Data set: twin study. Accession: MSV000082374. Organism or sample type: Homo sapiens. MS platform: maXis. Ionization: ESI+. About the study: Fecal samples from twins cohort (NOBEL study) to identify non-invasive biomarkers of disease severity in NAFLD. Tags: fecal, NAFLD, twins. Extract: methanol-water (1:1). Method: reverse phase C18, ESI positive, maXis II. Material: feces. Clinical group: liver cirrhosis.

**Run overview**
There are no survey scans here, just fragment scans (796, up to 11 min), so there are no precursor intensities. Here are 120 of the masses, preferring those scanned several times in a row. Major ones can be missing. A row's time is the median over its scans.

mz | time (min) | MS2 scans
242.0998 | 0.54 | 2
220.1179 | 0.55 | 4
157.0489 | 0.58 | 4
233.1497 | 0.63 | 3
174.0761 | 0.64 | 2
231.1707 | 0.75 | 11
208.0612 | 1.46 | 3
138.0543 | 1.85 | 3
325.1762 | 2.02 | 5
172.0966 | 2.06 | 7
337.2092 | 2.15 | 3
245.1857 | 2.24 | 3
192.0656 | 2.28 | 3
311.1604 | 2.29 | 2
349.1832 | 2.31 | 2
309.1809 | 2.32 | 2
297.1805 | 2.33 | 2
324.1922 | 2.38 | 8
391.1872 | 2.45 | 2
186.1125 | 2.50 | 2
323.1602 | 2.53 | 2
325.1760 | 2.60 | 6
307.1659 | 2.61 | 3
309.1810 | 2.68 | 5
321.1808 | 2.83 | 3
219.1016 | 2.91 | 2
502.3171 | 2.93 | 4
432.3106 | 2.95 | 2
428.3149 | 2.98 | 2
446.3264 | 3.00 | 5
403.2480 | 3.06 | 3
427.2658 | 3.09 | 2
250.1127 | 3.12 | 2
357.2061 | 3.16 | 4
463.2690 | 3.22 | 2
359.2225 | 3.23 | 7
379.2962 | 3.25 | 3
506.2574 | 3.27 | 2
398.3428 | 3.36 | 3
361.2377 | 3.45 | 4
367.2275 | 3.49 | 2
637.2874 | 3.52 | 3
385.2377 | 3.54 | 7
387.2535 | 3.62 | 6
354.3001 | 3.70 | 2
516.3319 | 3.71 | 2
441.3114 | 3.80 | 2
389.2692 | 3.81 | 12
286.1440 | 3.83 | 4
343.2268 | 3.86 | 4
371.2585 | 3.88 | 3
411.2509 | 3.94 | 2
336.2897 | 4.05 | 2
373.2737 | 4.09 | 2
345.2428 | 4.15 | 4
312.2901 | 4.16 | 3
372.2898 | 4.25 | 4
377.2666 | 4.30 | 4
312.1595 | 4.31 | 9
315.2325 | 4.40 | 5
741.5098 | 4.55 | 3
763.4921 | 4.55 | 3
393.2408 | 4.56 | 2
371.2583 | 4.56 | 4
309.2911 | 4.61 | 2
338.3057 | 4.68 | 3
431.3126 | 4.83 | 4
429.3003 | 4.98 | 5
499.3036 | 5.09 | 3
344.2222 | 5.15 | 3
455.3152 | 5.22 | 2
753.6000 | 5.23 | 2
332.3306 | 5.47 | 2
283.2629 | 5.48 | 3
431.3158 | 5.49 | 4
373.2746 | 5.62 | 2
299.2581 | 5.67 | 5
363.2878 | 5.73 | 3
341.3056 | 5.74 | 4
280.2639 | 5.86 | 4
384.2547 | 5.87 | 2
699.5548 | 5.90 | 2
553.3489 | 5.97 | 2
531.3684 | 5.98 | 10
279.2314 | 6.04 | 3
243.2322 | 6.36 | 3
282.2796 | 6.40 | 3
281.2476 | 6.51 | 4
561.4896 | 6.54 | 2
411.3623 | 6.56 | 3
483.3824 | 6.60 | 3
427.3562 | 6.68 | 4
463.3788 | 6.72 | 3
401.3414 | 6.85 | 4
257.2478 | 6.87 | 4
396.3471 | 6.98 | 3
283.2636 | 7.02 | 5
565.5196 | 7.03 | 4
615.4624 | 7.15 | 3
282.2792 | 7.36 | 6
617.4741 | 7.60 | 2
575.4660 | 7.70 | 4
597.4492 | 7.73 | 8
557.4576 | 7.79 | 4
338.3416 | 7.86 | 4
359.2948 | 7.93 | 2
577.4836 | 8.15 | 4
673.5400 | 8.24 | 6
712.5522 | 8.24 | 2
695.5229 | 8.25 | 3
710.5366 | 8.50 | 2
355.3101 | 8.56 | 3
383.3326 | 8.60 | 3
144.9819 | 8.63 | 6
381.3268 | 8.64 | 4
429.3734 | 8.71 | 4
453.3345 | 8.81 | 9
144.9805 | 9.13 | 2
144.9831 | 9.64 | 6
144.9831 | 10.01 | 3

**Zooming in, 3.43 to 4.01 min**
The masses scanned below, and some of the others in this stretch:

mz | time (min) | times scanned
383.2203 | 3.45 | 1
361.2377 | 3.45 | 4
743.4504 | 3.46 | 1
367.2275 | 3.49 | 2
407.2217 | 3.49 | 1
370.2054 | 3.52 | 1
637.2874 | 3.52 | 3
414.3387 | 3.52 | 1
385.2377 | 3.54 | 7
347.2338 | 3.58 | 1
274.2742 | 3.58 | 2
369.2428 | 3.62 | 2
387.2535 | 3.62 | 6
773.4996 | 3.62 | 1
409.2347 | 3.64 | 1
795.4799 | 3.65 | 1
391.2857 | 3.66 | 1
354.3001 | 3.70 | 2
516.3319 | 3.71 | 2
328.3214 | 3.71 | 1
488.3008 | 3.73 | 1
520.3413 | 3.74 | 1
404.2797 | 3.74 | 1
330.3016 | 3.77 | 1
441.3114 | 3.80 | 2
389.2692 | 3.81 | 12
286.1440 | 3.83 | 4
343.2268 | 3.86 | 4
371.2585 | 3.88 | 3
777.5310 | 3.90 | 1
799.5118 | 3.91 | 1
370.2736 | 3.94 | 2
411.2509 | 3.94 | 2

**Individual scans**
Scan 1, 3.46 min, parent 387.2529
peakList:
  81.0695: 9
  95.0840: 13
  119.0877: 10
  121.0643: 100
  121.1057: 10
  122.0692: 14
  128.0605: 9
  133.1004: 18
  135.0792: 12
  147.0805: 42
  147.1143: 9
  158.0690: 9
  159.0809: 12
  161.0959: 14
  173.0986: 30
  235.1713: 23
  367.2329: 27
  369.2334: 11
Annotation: Ion C24H35O4+, likely [M+H]+ of C24H34O4; structure open. Likely class: Steroids and steroid derivatives.
Candidates for C24H34O4 [M+H]+, with the chance of each: 14% 7alpha-Hydroxy-3-oxochola-1,4-dien-24-oic Acid, CC(CCC(=O)O)C1CCC2C3C(O)CC4=CC(=O)C=CC4(C)C3CCC12C; 10% CC(=O)OCC(C)C1(O)CCC2C3CCC4=CC(=O)C=CC4(C)C3CCC21C; 8% CC12C=CC(=O)C=C1CCC1C2CCC2(C)C(C(CO)CCC(=O)O)CCC12; 5% 12alpha-Hydroxy-3-oxochola-1,4-dien-24-oic Acid, CC(CCC(=O)O)C1CCC2C3CCC4=CC(=O)C=CC4(C)C3CC(O)C12C; 63% something else
Annotated peaks: 161.0959 = C11H13O+; 159.0809 = C11H11O+; 147.0805 = C10H11O+; 135.0792 = C9H11O+; 133.1004 = C10H13+; 121.0643 = C8H9O+; 81.0695 = C6H9+

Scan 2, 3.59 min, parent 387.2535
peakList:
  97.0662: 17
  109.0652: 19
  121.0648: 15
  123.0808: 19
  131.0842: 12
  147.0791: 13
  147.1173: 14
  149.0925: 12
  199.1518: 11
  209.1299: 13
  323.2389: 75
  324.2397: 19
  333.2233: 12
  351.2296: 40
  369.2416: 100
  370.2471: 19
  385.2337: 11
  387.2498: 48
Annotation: Ion C24H35O4+, likely [M+H]+ of C24H34O4; structure open. Likely class: Steroids and steroid derivatives.
Candidates for C24H34O4 [M+H]+, with the chance of each: 40% 3,12-Dioxochol-4-en-24-oic Acid, CC(CCC(=O)O)C1CCC2C3CCC4=CC(=O)CCC4(C)C3CC(=O)C12C; 3% CC12CCC(=O)C=C1CCC1C2CCC2(C)C1C1CCC1C2(O)CCC(=O)O; 57% something else
Annotated peaks: 387.2498 = C24H35O4+ precursor; 369.2416 = C24H33O3+ (loss of H2O); 351.2296 = C24H31O2+ (loss of 2 H2O); 147.1173 = C11H15+; 147.0791 = C10H11O+; 131.0842 = C10H11+; 123.0808 = C8H11O+; 121.0648 = C8H9O+; 109.0652 = C7H9O+

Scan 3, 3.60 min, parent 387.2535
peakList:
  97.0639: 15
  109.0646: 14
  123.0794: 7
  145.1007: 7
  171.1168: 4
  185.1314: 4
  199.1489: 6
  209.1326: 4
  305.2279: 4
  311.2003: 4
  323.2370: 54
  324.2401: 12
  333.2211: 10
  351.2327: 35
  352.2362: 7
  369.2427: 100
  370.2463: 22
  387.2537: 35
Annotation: The ion is C24H35O4+.
Annotated peaks: 387.2537 = C24H35O4+ precursor; 369.2427 = C24H33O3+ (loss of H2O); 351.2327 = C24H31O2+ (loss of 2 H2O); 333.2211 = C24H29O+ (loss of 3 H2O); 323.2370 = C23H31O+ (loss of CH2O2 + H2O); 145.1007 = C11H13+; 123.0794 = C8H11O+; 109.0646 = C7H9O+; 97.0639 = C6H9O+

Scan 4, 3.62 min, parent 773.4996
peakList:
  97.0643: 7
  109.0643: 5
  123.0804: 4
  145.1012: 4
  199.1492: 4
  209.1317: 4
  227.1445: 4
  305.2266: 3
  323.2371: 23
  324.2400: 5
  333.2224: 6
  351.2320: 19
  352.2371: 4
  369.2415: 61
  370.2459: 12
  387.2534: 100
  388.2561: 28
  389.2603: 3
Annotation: Appears at about the same time as scan 1, and the two masses fit one molecule, C24H34O4, as [M+H]+ there and [2M+H]+ here. The ion is then C48H69O8+.
Annotated peaks: 387.2534 = C24H35O4+; 369.2415 = C24H33O3+; 351.2320 = C24H31O2+; 323.2371 = C23H31O+; 209.1317 = C16H17+; 145.1012 = C11H13+; 109.0643 = C7H9O+; 97.0643 = C6H9O+

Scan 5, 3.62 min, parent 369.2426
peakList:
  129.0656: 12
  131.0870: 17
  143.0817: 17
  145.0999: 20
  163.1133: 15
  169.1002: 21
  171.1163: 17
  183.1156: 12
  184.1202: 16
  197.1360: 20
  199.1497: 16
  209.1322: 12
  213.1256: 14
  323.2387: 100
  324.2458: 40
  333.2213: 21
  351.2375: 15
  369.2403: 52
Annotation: Elutes with scan 1, and the two masses fit one molecule, C24H34O4, as [M+H]+ there and [M+H-H2O]+ here. That would make the ion C24H33O3+.

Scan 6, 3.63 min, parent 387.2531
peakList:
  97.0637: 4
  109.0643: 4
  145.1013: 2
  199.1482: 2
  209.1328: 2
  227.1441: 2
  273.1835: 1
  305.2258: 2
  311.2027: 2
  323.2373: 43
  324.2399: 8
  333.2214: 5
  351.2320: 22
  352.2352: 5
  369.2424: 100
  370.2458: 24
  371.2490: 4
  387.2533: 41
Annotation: The ion is C24H35O4+. Likely class: Steroids and steroid derivatives.
Annotated peaks: 387.2533 = C24H35O4+ precursor; 369.2424 = C24H33O3+ (loss of H2O); 351.2320 = C24H31O2+ (loss of 2 H2O); 333.2214 = C24H29O+ (loss of 3 H2O); 323.2373 = C23H31O+ (loss of CH2O2 + H2O)

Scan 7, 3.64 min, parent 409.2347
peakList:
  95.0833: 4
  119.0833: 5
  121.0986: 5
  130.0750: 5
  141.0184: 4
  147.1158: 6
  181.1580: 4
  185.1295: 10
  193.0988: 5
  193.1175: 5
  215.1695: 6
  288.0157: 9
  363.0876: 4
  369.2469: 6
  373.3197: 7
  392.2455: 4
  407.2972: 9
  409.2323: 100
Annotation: Appears at about the same time as scan 1, and the two masses fit one molecule, C24H34O4, as [M+H]+ there and [M+Na]+ here. The ion is then C24H34NaO4+.

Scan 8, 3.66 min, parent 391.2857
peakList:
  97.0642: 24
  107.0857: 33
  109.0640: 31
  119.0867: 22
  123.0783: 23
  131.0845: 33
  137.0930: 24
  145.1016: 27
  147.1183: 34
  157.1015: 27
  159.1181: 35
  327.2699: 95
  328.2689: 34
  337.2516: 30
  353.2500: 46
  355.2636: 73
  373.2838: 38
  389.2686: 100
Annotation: Ion formula probably C24H39O4+.

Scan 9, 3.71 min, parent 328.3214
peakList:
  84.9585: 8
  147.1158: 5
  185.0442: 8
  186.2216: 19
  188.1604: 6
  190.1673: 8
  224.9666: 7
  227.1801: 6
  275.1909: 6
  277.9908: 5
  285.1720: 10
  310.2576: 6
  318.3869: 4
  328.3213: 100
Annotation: The ion is C20H42NO2+.

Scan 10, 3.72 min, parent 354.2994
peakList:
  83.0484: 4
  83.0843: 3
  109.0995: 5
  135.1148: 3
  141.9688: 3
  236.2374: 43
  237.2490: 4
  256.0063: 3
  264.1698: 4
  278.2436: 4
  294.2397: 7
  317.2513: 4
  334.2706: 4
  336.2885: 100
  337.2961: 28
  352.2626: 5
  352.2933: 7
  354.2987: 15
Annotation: Ion C21H40NO3+, likely [M+H]+ of C21H39NO3; structure open. A better scan would help confirm this.
Annotated peaks: 354.2987 = C21H40NO3+ precursor; 336.2885 = C21H38NO2+ (loss of H2O); 236.2374 = C16H30N+

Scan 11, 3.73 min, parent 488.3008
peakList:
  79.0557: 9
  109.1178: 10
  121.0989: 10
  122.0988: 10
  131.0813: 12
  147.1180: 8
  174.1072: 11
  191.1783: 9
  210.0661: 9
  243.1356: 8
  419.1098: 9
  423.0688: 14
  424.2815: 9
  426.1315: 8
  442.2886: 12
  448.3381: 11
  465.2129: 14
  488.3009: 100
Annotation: Ion formula probably C28H42NO6+.

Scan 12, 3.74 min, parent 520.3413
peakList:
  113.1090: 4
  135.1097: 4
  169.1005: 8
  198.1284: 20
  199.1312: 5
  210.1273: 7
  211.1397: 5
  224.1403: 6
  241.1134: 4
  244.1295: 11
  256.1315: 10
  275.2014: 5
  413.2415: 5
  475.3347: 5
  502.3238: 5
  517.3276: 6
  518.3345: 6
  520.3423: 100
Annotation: Fragments with one fitting formula: 169.1005 C13H13+. No confident formula. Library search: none.

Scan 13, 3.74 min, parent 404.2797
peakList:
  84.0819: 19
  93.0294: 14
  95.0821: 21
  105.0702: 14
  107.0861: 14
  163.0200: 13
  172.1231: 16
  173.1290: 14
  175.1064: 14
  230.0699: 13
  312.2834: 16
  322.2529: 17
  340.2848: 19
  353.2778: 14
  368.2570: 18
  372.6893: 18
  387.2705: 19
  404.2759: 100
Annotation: Ion formula probably C24H38NO4+.

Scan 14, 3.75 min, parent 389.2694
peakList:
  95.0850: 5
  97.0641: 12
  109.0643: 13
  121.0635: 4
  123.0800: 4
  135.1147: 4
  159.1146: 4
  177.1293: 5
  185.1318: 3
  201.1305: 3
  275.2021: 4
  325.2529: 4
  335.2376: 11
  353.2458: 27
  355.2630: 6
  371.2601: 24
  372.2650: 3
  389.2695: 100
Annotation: Ion C24H37O4+, likely [M+H]+ of C24H36O4; structure open. Likely class: Steroids and steroid derivatives.
Candidates for C24H36O4 [M+H]+, with the chance of each: 33% 12beta-Hydroxy-3-oxochol-4-en-24-oic Acid, CC(CCC(=O)O)C1CCC2C3CCC4=CC(=O)CCC4(C)C3CC(O)C12C; 5% 6beta-Hydroxy-3-oxochol-4-en-24-oic Acid, CC(CCC(=O)O)C1CCC2C3CC(O)C4=CC(=O)CCC4(C)C3CCC12C; 62% something else
Annotated peaks: 389.2695 = C24H37O4+ precursor; 353.2458 = C24H33O2+ (loss of 2 H2O); 335.2376 = C24H31O+ (loss of 3 H2O); 325.2529 = C23H33O+ (loss of CH2O2 + H2O); 185.1318 = C14H17+; 123.0800 = C8H11O+; 121.0635 = C8H9O+; 109.0643 = C7H9O+; 97.0641 = C6H9O+; 95.0850 = C7H11+

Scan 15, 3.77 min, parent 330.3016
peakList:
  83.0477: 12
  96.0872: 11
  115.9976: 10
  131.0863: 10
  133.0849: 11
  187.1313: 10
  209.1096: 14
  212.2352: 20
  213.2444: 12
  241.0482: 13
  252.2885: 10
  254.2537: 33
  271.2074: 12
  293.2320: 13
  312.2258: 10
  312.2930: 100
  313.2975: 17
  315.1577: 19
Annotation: The ion is C19H40NO3+. A better scan would help confirm this.

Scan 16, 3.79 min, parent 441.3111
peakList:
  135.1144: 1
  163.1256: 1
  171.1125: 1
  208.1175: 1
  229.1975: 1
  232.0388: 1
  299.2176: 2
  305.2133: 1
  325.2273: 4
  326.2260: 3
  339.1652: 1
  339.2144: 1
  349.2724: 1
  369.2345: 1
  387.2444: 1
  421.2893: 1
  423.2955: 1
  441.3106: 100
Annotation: Ion formula probably C27H41N2O3+.

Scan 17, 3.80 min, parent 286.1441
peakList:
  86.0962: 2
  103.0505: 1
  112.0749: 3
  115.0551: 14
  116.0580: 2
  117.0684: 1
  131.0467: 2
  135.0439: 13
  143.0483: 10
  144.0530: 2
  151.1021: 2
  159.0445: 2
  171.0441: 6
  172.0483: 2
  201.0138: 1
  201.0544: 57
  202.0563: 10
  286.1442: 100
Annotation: The ion is C17H20NO3+. Likely class: Benzodioxoles.
Annotated peaks: 286.1442 = C17H20NO3+ precursor; 201.0544 = C12H9O3+ (loss of C5H11N); 171.0441 = C11H7O2+; 143.0483 = C10H7O+; 135.0439 = C8H7O2+; 112.0749 = C6H10NO+

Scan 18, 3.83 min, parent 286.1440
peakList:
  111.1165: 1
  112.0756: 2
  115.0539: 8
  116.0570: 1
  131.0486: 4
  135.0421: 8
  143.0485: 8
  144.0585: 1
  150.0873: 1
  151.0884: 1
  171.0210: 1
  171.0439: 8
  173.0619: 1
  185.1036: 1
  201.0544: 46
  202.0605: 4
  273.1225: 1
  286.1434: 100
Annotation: [M+H]+ of C17H19NO3. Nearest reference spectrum Piperine, O=C(C=CC=Cc1ccc2c(c1)OCO2)N1CCCCC1; the fit is partial, so an isomer is as likely.
Annotated peaks: 286.1434 = C17H20NO3+ precursor; 201.0544 = C12H9O3+ (loss of C5H11N); 171.0439 = C11H7O2+; 143.0485 = C10H7O+; 115.0539 = C9H7+; 112.0756 = C6H10NO+

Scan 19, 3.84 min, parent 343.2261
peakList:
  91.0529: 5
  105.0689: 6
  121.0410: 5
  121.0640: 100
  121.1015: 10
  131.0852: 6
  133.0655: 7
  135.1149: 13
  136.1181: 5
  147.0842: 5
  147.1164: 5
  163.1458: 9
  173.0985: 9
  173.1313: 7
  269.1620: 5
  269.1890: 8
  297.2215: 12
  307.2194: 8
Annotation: Ion C22H31O3+, likely [M+H]+ of C22H30O3; structure open. Likely class: Steroids and steroid derivatives.
Candidates for C22H30O3 [M+H]+, with the chance of each: 33% 3-oxo-23,24-bisnorchola-1,4-dien-22-oate, CC(C(=O)O)C1CCC2C3CCC4=CC(=O)C=CC4(C)C3CCC12C; 67% something else
Annotated peaks: 297.2215 = C21H29O+ (loss of CH2O2); 269.1890 = C19H25O+ (loss of C3H6O2); 173.1313 = C13H17+; 147.1164 = C11H15+; 131.0852 = C10H11+; 121.1015 = C9H13+; 121.0640 = C8H9O+; 105.0689 = C8H9+; 91.0529 = C7H7+

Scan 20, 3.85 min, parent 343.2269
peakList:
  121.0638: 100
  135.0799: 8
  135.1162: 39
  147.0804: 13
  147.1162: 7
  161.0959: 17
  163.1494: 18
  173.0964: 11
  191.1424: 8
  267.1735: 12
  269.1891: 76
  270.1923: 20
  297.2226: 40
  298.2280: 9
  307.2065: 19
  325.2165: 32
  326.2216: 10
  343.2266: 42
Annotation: Ion C22H31O3+, likely [M+H]+ of C22H30O3; structure open.
Candidates for C22H30O3 [M+H]+, with the chance of each: 34% 3-oxo-23,24-bisnorchola-1,4-dien-22-oate, CC(C(=O)O)C1CCC2C3CCC4=CC(=O)C=CC4(C)C3CCC12C; 66% something else
Annotated peaks: 343.2266 = C22H31O3+ precursor; 325.2165 = C22H29O2+ (loss of H2O); 307.2065 = C22H27O+ (loss of 2 H2O); 269.1891 = C19H25O+ (loss of C3H6O2); 267.1735 = C19H23O+ (loss of C3H8O2); 191.1424 = C13H19O+; 173.0964 = C12H13O+; 161.0959 = C11H13O+; 147.1162 = C11H15+; 147.0804 = C10H11O+; 135.1162 = C10H15+; 135.0799 = C9H11O+; 121.0638 = C8H9O+

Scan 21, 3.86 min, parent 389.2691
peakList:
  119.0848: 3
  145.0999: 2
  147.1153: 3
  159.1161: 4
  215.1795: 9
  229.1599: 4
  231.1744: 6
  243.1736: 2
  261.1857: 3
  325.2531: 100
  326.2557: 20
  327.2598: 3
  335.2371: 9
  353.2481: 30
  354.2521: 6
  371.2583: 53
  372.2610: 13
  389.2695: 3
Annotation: The ion is C24H37O4+. Likely class: Steroids and steroid derivatives.
Annotated peaks: 389.2695 = C24H37O4+ precursor; 371.2583 = C24H35O3+ (loss of H2O); 353.2481 = C24H33O2+ (loss of 2 H2O); 335.2371 = C24H31O+ (loss of 3 H2O); 325.2531 = C23H33O+ (loss of CH2O2 + H2O); 231.1744 = C16H23O+; 215.1795 = C16H23+

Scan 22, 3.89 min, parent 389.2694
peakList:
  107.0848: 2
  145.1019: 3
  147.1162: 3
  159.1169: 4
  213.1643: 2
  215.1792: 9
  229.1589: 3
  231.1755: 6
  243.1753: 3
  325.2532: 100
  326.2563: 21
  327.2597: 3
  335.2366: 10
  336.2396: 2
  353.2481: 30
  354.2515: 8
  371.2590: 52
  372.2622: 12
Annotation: The ion is C24H37O4+. Likely class: Steroids and steroid derivatives.
Annotated peaks: 371.2590 = C24H35O3+ (loss of H2O); 353.2481 = C24H33O2+ (loss of 2 H2O); 335.2366 = C24H31O+ (loss of 3 H2O); 325.2532 = C23H33O+ (loss of CH2O2 + H2O); 215.1792 = C16H23+

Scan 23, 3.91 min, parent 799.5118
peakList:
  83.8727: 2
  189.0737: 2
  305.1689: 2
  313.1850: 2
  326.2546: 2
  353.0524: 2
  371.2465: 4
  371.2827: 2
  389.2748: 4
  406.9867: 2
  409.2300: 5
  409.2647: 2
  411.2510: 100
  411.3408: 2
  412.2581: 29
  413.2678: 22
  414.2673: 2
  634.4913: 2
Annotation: The ion is C48H72NaO8+. Likely class: Steroids and steroid derivatives.
Annotated peaks: 413.2678 = C26H37O4+

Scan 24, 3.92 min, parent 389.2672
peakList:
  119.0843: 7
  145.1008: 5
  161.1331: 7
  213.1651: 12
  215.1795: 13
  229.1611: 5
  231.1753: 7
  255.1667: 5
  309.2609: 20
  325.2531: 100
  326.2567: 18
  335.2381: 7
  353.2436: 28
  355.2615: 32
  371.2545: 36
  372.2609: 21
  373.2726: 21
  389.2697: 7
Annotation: The ion is C24H37O4+. A better scan would help confirm this.

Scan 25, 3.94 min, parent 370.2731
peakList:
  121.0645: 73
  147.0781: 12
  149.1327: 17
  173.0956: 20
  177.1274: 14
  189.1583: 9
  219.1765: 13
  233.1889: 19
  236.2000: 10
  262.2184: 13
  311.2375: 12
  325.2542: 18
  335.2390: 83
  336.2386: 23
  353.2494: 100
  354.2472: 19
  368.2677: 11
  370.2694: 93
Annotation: Fragments with one fitting formula: 149.1327 C11H17+. No confident formula. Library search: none.

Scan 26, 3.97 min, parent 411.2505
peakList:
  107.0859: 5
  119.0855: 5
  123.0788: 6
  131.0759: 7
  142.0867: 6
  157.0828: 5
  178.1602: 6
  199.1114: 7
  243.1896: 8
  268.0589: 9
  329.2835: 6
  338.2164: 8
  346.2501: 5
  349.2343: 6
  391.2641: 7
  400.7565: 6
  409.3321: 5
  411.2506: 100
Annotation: Ion formula probably C24H36NaO4+.

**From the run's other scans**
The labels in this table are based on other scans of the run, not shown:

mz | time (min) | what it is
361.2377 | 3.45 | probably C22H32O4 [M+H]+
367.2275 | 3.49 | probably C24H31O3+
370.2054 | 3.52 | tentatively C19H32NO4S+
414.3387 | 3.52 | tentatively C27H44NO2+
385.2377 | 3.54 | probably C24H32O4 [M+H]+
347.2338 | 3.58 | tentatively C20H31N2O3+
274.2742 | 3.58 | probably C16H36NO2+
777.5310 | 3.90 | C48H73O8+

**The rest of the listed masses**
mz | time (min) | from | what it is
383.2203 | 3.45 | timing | probably [M+Na]+ of the molecule that gives 361.2377 (C22H32O4)
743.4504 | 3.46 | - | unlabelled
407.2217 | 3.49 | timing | probably [M+Na]+ of the molecule that gives 385.2377 (C24H32O4)
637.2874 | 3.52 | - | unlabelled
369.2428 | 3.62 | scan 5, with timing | probably [M+H-H2O]+ of the molecule that gives 387.2535 (C24H34O4)
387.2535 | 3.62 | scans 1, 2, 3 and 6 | probably C24H34O4 [M+H]+
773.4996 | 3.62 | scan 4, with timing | probably [2M+H]+ of the molecule that gives 387.2535 (C24H34O4)
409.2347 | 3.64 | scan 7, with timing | probably [M+Na]+ of the molecule that gives 387.2535 (C24H34O4)
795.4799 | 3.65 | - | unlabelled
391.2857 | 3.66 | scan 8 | tentatively C24H39O4+
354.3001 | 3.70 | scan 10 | probably C21H39NO3 [M+H]+
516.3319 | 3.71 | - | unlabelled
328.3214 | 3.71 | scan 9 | probably C20H42NO2+
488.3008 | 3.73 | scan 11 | tentatively C28H42NO6+
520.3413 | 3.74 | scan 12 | unlabelled
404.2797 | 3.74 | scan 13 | tentatively C24H38NO4+
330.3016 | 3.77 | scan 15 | probably C19H40NO3+
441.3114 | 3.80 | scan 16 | tentatively C27H41N2O3+
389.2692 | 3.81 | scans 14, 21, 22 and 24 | probably C24H36O4 [M+H]+
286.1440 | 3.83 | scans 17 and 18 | tentatively Piperine or an isomer, C17H19NO3 [M+H]+
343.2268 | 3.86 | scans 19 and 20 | probably C22H30O3 [M+H]+
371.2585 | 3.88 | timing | probably [M+H-H2O]+ of the molecule that gives 389.2692 (C24H36O4)
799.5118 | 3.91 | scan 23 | C48H72NaO8+
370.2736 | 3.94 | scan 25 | unlabelled
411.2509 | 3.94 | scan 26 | tentatively C24H36NaO4+

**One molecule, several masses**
- At 3.45 min, 2 masses probably come from one molecule, C22H32O4: 361.2377 [M+H]+ and 383.2203 [M+Na]+.
- At 3.54 min, 2 masses probably come from one molecule, C24H32O4: 385.2377 [M+H]+ and 407.2217 [M+Na]+.
- At 3.62 min, 4 masses probably come from one molecule, C24H34O4: 387.2535 [M+H]+, 409.2347 [M+Na]+, 369.2428 [M+H-H2O]+ and 773.4996 [2M+H]+.
- At 3.81 min, 2 masses probably come from one molecule, C24H36O4: 389.2692 [M+H]+ and 371.2585 [M+H-H2O]+.